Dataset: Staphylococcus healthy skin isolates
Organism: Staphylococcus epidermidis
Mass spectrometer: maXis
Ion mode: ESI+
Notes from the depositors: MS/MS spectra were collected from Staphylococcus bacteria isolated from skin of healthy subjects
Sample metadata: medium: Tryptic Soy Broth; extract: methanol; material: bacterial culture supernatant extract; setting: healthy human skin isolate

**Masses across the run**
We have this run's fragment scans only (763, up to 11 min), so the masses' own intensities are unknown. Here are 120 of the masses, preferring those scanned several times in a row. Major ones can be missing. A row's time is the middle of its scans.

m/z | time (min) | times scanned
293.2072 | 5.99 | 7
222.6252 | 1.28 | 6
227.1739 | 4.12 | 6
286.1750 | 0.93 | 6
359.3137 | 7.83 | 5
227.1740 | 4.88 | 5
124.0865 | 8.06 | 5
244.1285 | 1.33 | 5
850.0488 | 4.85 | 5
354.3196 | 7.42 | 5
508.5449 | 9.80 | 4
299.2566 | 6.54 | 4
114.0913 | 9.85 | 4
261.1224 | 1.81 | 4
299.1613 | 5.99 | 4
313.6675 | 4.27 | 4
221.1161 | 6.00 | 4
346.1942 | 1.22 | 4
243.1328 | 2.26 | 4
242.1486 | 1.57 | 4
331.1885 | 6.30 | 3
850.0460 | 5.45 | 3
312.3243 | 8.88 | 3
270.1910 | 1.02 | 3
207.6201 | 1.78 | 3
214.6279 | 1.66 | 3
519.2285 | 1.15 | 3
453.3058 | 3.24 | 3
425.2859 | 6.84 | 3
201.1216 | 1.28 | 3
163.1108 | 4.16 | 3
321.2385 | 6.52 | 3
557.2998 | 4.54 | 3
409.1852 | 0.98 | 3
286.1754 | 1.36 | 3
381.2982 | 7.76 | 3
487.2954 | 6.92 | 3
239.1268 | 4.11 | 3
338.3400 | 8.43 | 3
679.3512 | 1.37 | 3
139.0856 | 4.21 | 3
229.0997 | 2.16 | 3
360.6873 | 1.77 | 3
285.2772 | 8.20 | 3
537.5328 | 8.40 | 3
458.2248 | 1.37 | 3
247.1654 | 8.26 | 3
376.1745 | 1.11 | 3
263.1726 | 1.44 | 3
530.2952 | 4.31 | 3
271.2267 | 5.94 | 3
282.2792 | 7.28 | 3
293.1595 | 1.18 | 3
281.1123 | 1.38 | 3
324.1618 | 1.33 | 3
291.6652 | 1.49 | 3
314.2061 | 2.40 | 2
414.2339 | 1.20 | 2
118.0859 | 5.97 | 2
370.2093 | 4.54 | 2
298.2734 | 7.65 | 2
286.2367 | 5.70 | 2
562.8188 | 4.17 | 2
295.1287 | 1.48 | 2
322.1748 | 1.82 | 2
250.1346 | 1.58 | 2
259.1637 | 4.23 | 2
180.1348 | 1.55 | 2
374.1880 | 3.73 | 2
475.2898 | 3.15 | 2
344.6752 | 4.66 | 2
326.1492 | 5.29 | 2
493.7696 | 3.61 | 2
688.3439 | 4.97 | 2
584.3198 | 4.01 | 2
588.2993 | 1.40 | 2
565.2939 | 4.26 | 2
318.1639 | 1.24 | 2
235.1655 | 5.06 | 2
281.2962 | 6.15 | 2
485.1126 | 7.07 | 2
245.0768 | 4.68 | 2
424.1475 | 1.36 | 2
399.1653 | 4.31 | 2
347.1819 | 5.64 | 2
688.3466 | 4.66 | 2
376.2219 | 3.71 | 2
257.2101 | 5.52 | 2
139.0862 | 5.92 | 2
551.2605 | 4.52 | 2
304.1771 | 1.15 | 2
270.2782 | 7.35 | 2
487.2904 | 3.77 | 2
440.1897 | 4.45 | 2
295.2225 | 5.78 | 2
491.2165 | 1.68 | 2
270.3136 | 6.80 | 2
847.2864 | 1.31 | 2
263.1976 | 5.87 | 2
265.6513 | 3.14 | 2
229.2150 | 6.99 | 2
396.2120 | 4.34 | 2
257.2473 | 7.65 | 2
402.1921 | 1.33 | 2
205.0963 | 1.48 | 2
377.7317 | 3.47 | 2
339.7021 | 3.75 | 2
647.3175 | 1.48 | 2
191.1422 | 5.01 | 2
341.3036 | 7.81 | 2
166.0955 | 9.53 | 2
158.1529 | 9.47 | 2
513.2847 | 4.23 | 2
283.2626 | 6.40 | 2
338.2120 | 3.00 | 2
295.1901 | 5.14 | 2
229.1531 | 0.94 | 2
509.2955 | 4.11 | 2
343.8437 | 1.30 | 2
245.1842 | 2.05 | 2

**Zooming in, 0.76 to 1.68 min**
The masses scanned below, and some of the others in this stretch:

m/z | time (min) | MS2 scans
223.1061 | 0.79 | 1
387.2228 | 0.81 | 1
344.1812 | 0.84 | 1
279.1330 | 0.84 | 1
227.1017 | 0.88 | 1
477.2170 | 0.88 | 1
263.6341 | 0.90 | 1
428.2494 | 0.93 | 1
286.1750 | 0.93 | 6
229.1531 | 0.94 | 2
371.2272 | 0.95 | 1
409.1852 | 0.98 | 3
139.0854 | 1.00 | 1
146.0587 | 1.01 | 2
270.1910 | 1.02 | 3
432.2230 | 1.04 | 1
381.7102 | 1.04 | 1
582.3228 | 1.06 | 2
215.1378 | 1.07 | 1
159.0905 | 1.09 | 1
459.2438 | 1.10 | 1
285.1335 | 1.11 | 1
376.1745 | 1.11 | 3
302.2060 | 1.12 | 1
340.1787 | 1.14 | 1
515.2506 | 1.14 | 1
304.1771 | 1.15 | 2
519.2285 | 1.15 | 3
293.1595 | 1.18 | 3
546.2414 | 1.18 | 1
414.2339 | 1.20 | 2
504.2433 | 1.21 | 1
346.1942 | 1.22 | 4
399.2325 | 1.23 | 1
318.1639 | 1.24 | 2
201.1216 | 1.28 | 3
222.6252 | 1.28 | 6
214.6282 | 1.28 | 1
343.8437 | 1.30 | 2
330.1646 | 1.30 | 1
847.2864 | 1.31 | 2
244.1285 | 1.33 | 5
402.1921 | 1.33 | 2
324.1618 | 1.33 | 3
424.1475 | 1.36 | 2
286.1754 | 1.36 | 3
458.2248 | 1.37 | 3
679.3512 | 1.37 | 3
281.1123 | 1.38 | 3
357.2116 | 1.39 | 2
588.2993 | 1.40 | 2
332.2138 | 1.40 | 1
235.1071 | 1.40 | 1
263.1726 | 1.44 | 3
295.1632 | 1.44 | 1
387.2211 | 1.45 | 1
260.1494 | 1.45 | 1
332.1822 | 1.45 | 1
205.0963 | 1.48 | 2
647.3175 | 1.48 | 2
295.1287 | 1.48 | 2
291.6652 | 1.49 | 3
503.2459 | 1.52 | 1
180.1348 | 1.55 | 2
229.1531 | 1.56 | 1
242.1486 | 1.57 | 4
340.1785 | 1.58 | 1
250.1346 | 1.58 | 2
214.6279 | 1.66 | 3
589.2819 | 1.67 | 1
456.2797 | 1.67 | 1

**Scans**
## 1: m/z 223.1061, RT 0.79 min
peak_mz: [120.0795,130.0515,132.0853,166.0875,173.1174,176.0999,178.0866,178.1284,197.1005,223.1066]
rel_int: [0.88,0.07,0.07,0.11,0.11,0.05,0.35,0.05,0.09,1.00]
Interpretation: C11H15N2O3+; most likely C11H14N2O3 as [M+H]+. No structure assigned. Confidence 0.90. Class: Carboxylic acids and derivatives.
Structure candidates for C11H14N2O3 [M+H]+, most likely first: Glycyl-phenylalanine, NCC(=O)NC(Cc1ccccc1)C(=O)O (0.26); 2-[(2-hydroxyacetyl)amino]-3-phenylpropanamide, NC(=O)C(Cc1ccccc1)NC(=O)CO (0.03); other (0.71)

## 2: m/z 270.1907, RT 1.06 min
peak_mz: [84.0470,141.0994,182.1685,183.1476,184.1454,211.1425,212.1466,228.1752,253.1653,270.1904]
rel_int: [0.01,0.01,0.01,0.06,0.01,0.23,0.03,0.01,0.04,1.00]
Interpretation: Precursor loses NH3 to 253.1653. [M+H]+ of C12H23N5O2; a weak lead is cyclo(L-Leu-Arg), CC(C)CC1NC(=O)C(CCCNC(=N)N)NC1=O or something close to it. Confidence 0.51.
Structure candidates for C12H23N5O2 [M+H]+, most likely first: cyclo(L-Leu-Arg), CC(C)CC1NC(=O)C(CCCNC(=N)N)NC1=O (0.36); CCC(C)C1NC(=O)C(CCCNC(=N)N)NC1=O (in silico) (0.08); other (0.56)

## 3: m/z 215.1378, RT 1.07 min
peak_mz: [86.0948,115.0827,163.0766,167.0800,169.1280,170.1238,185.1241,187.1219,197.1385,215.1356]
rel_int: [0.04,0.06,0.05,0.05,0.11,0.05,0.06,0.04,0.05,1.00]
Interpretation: Precursor loses C5H7NO3 to 86.0948. Small ions: 86.0948 C5H12N+. Often a marker: 86.0948 (leucine or isoleucine immonium); isomers are possible. No formula scored well. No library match.

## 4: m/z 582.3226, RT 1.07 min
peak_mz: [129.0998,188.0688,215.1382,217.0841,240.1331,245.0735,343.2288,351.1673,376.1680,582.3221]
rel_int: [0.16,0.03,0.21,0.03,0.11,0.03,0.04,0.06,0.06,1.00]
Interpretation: C26H44N7O8+; most likely C26H43N7O8 as [M+H]+. No structure assigned. Confidence 0.80.
Structure candidates for C26H43N7O8 [M+H]+, most likely first: CC(C)C(NC(=O)C1CCCN1C(=O)C(CCCCN)NC(=O)C(CCC(N)=O)NC(=O)C1CCC(=O)N1)C(=O)O (in silico) (0.15); other (0.85)

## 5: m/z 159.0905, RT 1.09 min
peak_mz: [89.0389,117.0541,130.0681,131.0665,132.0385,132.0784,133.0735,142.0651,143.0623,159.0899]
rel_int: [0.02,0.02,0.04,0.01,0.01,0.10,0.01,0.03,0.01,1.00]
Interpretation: Precursor loses NH3 to 142.0651. Best ion formula, uncertain: C10H11N2+. This scan alone may not settle the call.

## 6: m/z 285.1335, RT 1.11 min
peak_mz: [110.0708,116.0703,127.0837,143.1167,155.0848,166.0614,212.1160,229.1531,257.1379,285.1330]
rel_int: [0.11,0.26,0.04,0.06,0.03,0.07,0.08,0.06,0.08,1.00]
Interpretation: Precursor loses CO to 257.1379. [M+H]+ of C15H16N4O2; a weak lead is CYCLO(-HIS-PHE), O=C1NC(Cc2cnc[nH]2)C(=O)NC1Cc1ccccc1 or something close to it. Confidence 0.58.

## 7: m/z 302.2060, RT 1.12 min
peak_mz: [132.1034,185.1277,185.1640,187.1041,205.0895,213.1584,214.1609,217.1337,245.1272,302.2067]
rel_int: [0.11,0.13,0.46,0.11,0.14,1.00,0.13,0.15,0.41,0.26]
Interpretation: Small ions: 132.1034 C6H14NO2+. No formula scored well. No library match.

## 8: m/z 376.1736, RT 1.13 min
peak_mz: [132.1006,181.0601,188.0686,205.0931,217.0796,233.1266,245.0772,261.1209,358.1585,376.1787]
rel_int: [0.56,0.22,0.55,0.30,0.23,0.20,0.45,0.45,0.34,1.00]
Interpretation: No formula scored well. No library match.

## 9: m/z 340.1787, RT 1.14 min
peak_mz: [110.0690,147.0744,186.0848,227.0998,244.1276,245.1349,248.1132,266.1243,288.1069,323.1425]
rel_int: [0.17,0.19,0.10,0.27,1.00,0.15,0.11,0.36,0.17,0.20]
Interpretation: Best ion formula, uncertain: C18H22N5O2+. This scan alone may not settle the call. Some main peaks are unassigned, so the spectrum may be mixed.

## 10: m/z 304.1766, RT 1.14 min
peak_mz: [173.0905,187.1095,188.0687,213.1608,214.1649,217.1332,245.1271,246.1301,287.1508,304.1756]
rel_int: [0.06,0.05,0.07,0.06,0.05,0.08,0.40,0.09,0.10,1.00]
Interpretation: Precursor loses NH3 to 287.1508. [M+H]+ of C15H21N5O2; a weak lead is N=C(N)NCCCC1NC(=O)C(Cc2ccccc2)NC1=O or something close to it. This scan alone may not settle the call. Confidence 0.64.

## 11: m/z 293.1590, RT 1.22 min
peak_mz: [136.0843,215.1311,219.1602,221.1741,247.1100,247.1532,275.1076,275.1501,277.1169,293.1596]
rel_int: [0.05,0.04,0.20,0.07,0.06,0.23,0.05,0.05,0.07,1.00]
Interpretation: Precursor loses H2O to 275.1501, CH2O2 to 247.1532, C2H2O3 to 219.1602. Best ion formula, uncertain: C14H21N4O3+. This scan alone may not settle the call. Confidence 0.75.

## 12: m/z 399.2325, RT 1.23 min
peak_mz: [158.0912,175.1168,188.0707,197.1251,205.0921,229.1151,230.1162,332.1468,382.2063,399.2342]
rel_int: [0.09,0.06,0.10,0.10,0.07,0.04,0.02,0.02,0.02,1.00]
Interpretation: Precursor loses NH3 to 382.2063. No formula scored well. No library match.

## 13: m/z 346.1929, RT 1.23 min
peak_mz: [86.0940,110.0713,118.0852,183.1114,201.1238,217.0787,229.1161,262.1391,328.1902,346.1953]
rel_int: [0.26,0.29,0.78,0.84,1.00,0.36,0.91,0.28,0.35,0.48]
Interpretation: [M+H]+ of C15H27N3O6; a weak lead is Glu-Val-Val, CC(C)C(NC(=O)C(NC(=O)C(N)CCC(=O)O)C(C)C)C(=O)O or something close to it. Confidence 0.50.
Structure candidates for C15H27N3O6 [M+H]+, most likely first: Glu-Val-Val, CC(C)C(NC(=O)C(NC(=O)C(N)CCC(=O)O)C(C)C)C(=O)O (0.36); other (0.64)

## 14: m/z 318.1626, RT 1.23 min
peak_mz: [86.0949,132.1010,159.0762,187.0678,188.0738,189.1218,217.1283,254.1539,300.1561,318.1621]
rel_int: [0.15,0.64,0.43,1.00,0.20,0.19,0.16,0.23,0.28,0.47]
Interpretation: Precursor loses C5H7NO3 to 189.1218. Best ion formula, uncertain: C13H24N3O6+. This scan alone may not settle the call. Confidence 0.67.
Structure candidates for C13H23N3O6 [M+H]+, most likely first: Glu-Gly-Ile, CCC(C)C(NC(=O)CNC(=O)C(N)CCC(=O)O)C(=O)O (0.11); Glu-Gly-Leu, CC(C)CC(NC(=O)CNC(=O)C(N)CCC(=O)O)C(=O)O (0.03); other (0.86)

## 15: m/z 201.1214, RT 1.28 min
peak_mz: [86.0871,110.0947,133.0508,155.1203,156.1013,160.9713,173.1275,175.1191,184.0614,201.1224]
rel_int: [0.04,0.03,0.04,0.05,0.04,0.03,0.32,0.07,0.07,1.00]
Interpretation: Precursor loses CO to 173.1275, CH3NO to 156.1013. C9H17N2O3+; most likely C9H16N2O3 as [M+H]+. No structure assigned. This scan alone may not settle the call. Confidence 0.85.
Structure candidates for C9H16N2O3 [M+H]+, most likely first: CC(C)CC1N=C(O)C(CO)N=C1O (0.28); Cyclo-(Ile-Ser), CCC(C)C1NC(=O)C(CO)NC1=O (0.21); other (0.51)

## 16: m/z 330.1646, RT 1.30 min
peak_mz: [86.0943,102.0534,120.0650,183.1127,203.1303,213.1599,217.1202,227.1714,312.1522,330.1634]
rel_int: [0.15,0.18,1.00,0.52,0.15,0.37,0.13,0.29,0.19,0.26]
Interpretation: Precursor loses H2O to 312.1522. Best ion formula, uncertain: C14H24N3O6+. This scan alone may not settle the call. Confidence 0.72.

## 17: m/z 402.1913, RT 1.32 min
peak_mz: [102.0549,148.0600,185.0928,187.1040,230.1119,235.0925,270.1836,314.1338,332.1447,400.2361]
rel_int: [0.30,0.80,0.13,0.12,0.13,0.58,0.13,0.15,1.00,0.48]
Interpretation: Small ions: 102.0549 C4H8NO2+. No formula scored well. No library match.

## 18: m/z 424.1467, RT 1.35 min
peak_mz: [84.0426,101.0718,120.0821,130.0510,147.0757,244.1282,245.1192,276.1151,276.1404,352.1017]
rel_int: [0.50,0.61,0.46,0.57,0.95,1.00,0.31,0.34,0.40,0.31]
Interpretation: Small ions: 101.0718 C4H9N2O+. No formula scored well. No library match.

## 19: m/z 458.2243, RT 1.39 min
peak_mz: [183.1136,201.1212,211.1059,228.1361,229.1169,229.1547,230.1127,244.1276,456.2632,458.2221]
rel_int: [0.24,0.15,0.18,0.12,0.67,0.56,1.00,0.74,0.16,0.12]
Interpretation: C19H32N5O8+; most likely C19H31N5O8 as [M+H]+. No structure assigned. Confidence 0.77.
Structure candidates for C19H31N5O8 [M+H]+, most likely first: CC(C)C(NC(=O)C(N)CCC(=O)O)C(=O)N1CCCC1C(=O)NC(CC(N)=O)C(=O)O (in silico) (0.16); other (0.84)

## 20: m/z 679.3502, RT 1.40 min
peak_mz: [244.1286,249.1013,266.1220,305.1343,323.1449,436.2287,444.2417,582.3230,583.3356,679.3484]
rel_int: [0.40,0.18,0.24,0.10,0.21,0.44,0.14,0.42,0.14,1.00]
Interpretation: Best ion formula, uncertain: C29H47N10O9+. Confidence 0.58.
Structure candidates for C29H46N10O9 [M+H]+, most likely first: CC(C)CC(NC(=O)CNC(=O)C(CCC(N)=O)NC(=O)C(N)Cc1cnc[nH]1)C(=O)N1CCCC1C(=O)NC(CCC(N)=O)C(=O)O (0.38); other (0.62)

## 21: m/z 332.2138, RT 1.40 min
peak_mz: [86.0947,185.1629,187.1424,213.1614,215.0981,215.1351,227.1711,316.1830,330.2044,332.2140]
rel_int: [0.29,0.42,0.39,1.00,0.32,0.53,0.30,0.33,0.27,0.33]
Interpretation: Best ion formula, uncertain: C15H30N3O5+. The call may need more than this one scan. Confidence 0.58.

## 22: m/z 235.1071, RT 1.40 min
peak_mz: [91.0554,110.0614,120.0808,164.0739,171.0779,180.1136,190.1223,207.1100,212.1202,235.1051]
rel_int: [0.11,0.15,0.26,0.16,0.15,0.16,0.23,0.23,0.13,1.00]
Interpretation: Best ion formula, uncertain: C12H15N2O3+.

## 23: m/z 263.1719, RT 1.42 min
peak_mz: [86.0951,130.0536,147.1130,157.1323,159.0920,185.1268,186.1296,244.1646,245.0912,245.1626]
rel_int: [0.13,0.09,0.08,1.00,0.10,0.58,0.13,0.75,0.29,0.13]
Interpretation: Precursor loses H2O to 245.1626, C6H6 to 185.1268. Small ions: 86.0951 C5H12N+. No formula scored well. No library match.

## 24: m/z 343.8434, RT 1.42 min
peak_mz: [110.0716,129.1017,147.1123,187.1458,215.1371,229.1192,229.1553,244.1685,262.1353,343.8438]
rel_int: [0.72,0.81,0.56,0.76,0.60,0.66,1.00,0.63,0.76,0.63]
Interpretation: No formula scored well. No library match.

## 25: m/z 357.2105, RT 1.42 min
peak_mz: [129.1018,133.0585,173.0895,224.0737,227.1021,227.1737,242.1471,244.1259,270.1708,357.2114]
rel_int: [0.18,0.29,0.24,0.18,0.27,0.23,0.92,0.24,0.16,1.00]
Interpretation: Best ion formula, uncertain: C16H29N4O5+. The call may need more than this one scan. Confidence 0.58.
Structure candidates for C16H28N4O5 [M+H]+, most likely first: Gln-Pro-Leu, CC(C)CC(NC(=O)C1CCCN1C(=O)C(N)CCC(N)=O)C(=O)O (0.15); Gln-Pro-Ile, CCC(C)C(NC(=O)C1CCCN1C(=O)C(N)CCC(N)=O)C(=O)O (0.08); other (0.77)

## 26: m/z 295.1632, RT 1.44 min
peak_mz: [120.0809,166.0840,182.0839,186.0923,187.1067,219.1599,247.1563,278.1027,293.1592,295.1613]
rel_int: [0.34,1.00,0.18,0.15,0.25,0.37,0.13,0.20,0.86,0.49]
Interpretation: Best ion formula, uncertain: C15H23N2O4+. This scan alone may not settle the call.

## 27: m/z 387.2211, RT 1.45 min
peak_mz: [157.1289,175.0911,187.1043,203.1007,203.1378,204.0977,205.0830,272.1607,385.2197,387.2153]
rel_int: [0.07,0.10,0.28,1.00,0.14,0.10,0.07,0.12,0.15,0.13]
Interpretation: C17H31N4O6+; most likely C17H30N4O6 as [M+H]+. No structure assigned. This scan alone may not settle the call. Confidence 0.80.

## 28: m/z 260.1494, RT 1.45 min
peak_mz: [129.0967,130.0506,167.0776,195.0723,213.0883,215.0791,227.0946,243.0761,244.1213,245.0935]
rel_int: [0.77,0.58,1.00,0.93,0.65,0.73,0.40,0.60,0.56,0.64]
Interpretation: Best ion formula, uncertain: C12H22NO5+. This scan alone may not settle the call. Some main peaks are unassigned, so the spectrum may be mixed.

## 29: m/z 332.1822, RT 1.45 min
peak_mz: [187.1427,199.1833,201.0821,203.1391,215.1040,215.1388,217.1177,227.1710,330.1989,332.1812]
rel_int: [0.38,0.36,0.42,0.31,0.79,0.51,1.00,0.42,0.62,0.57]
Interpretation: Precursor loses C5H7NO3 to 203.1391. No formula scored well. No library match.

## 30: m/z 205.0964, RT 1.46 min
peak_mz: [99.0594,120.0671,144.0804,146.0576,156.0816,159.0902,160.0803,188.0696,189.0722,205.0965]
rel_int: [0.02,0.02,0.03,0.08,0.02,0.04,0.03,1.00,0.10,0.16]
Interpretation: Precursor loses NH3 to 188.0696. C11H13N2O2+; most likely C11H12N2O2 as [M+H]+. No structure assigned. This scan alone may not settle the call. Confidence 0.83.

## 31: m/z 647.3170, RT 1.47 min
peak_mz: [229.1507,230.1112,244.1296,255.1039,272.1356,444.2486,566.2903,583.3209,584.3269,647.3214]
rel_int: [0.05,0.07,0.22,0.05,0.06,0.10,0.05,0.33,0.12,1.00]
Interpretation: Best ion formula, uncertain: C26H47N8O9S+. This scan alone may not settle the call. Confidence 0.78.

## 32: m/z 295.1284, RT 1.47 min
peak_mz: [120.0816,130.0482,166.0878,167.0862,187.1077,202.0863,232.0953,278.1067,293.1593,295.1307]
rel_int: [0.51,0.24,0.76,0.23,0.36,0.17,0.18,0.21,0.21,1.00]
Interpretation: Precursor loses C5H7NO3 to 166.0878. Tentatively Glutamylphenylalanine, NC(CCC(=O)NC(Cc1ccccc1)C(=O)O)C(=O)O (C14H18N2O5, [M+H]+). Confidence 0.58.
Structure candidates for C14H18N2O5 [M+H]+, most likely first: Glutamylphenylalanine, NC(CCC(=O)NC(Cc1ccccc1)C(=O)O)C(=O)O (0.58); other (0.42)

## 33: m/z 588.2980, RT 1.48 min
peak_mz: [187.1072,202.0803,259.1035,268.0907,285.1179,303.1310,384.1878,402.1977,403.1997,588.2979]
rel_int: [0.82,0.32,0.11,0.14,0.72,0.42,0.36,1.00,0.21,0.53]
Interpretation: Best ion formula, uncertain: C24H42N7O10+. Confidence 0.78.

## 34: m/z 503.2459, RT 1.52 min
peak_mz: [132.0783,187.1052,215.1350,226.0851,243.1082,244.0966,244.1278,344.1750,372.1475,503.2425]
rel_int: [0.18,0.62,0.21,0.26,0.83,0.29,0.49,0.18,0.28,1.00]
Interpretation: No formula scored well. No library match.

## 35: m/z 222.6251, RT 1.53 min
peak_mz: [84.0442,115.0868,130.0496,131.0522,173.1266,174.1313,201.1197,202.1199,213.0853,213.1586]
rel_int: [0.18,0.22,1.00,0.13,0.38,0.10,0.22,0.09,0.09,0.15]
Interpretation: No formula scored well. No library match.

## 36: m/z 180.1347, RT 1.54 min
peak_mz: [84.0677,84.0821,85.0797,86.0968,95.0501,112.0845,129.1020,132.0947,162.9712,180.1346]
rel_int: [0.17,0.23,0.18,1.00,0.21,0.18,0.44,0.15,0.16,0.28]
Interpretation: Small ions: 86.0968 C5H12N+. Often a marker: 86.0968 (leucine or isoleucine immonium); isomers are possible. Tentative formulas, best first: C6H18N3O3+ 0.08. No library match.

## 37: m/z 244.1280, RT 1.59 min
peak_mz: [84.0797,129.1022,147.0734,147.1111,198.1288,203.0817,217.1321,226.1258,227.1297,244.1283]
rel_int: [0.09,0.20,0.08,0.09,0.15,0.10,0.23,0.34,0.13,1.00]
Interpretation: Small ions: 147.1111 C6H15N2O2+, 84.0797 C5H10N+. Often a marker: 84.0797 (lysine or pipecolate immonium); isomers are possible. No formula scored well. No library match.

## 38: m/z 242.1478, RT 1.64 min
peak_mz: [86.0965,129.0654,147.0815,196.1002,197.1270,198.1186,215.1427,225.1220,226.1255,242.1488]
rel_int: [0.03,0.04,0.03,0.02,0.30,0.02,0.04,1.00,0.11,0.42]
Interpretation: Precursor loses NH3 to 225.1220, CH3NO to 197.1270. [M+H]+ of C11H19N3O3; probably CC(C)CC1NC(=O)C(CCC(N)=O)NC1=O or a near isomer. Confidence 0.70.

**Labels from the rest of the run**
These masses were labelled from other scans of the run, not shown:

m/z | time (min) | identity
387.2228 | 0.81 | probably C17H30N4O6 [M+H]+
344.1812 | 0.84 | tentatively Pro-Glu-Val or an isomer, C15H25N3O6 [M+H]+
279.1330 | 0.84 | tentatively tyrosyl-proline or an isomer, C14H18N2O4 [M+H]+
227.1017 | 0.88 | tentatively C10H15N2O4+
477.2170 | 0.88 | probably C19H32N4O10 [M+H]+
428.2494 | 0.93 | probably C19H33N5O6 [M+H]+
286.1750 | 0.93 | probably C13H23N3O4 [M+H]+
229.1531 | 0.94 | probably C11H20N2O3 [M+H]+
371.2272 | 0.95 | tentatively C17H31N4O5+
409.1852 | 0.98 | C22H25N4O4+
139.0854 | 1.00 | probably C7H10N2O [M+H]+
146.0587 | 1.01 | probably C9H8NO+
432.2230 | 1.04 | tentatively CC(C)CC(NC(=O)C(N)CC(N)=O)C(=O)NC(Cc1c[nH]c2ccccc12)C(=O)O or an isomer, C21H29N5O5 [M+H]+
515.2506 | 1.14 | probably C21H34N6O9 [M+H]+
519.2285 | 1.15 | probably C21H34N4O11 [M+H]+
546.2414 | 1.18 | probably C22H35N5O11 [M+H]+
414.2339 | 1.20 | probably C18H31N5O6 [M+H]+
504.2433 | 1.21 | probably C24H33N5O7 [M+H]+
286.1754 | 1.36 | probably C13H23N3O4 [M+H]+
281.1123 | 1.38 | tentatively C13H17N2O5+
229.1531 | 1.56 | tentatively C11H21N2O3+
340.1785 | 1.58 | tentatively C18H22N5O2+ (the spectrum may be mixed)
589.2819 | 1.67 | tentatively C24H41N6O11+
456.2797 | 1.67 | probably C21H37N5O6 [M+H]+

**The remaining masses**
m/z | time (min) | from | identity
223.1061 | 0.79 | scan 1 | probably C11H14N2O3 [M+H]+
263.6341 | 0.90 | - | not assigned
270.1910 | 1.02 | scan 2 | tentatively cyclo(L-Leu-Arg) or an isomer, C12H23N5O2 [M+H]+
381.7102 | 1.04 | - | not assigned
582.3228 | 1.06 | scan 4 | probably C26H43N7O8 [M+H]+
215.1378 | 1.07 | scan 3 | not assigned
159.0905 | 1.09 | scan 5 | tentatively C10H11N2+
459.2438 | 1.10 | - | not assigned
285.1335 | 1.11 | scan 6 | tentatively CYCLO(-HIS-PHE) or an isomer, C15H16N4O2 [M+H]+
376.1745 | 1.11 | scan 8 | not assigned
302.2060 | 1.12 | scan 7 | not assigned
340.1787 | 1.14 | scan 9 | tentatively C18H22N5O2+ (the spectrum may be mixed)
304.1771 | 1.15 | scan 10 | tentatively N=C(N)NCCCC1NC(=O)C(Cc2ccccc2)NC1=O or an isomer, C15H21N5O2 [M+H]+
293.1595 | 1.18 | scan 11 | tentatively C14H21N4O3+
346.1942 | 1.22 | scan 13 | tentatively Glu-Val-Val or an isomer, C15H27N3O6 [M+H]+
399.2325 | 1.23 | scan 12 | not assigned
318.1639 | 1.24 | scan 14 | tentatively C13H24N3O6+
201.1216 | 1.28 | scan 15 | probably C9H16N2O3 [M+H]+
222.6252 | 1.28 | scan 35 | not assigned
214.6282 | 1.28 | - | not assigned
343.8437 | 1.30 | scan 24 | not assigned
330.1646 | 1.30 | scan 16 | tentatively C14H24N3O6+
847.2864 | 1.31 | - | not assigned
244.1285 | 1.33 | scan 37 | not assigned
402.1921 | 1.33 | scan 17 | not assigned
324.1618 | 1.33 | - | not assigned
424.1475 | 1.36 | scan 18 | not assigned
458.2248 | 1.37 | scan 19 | probably C19H31N5O8 [M+H]+
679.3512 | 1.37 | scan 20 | tentatively C29H47N10O9+
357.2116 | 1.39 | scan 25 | tentatively C16H29N4O5+
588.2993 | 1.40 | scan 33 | tentatively C24H42N7O10+
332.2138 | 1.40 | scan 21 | tentatively C15H30N3O5+
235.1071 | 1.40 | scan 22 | tentatively C12H15N2O3+
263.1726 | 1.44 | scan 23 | not assigned
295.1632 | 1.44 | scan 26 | tentatively C15H23N2O4+
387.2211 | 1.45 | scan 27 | probably C17H30N4O6 [M+H]+
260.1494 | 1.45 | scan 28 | tentatively C12H22NO5+ (the spectrum may be mixed)
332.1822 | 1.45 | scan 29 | not assigned
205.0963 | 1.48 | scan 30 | probably C11H12N2O2 [M+H]+
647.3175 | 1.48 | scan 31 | tentatively C26H47N8O9S+
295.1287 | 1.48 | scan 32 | tentatively Glutamylphenylalanine, C14H18N2O5 [M+H]+
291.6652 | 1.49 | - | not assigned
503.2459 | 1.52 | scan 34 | not assigned
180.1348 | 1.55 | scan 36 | not assigned
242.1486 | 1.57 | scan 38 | likely CC(C)CC1NC(=O)C(CCC(N)=O)NC1=O or an isomer, C11H19N3O3 [M+H]+
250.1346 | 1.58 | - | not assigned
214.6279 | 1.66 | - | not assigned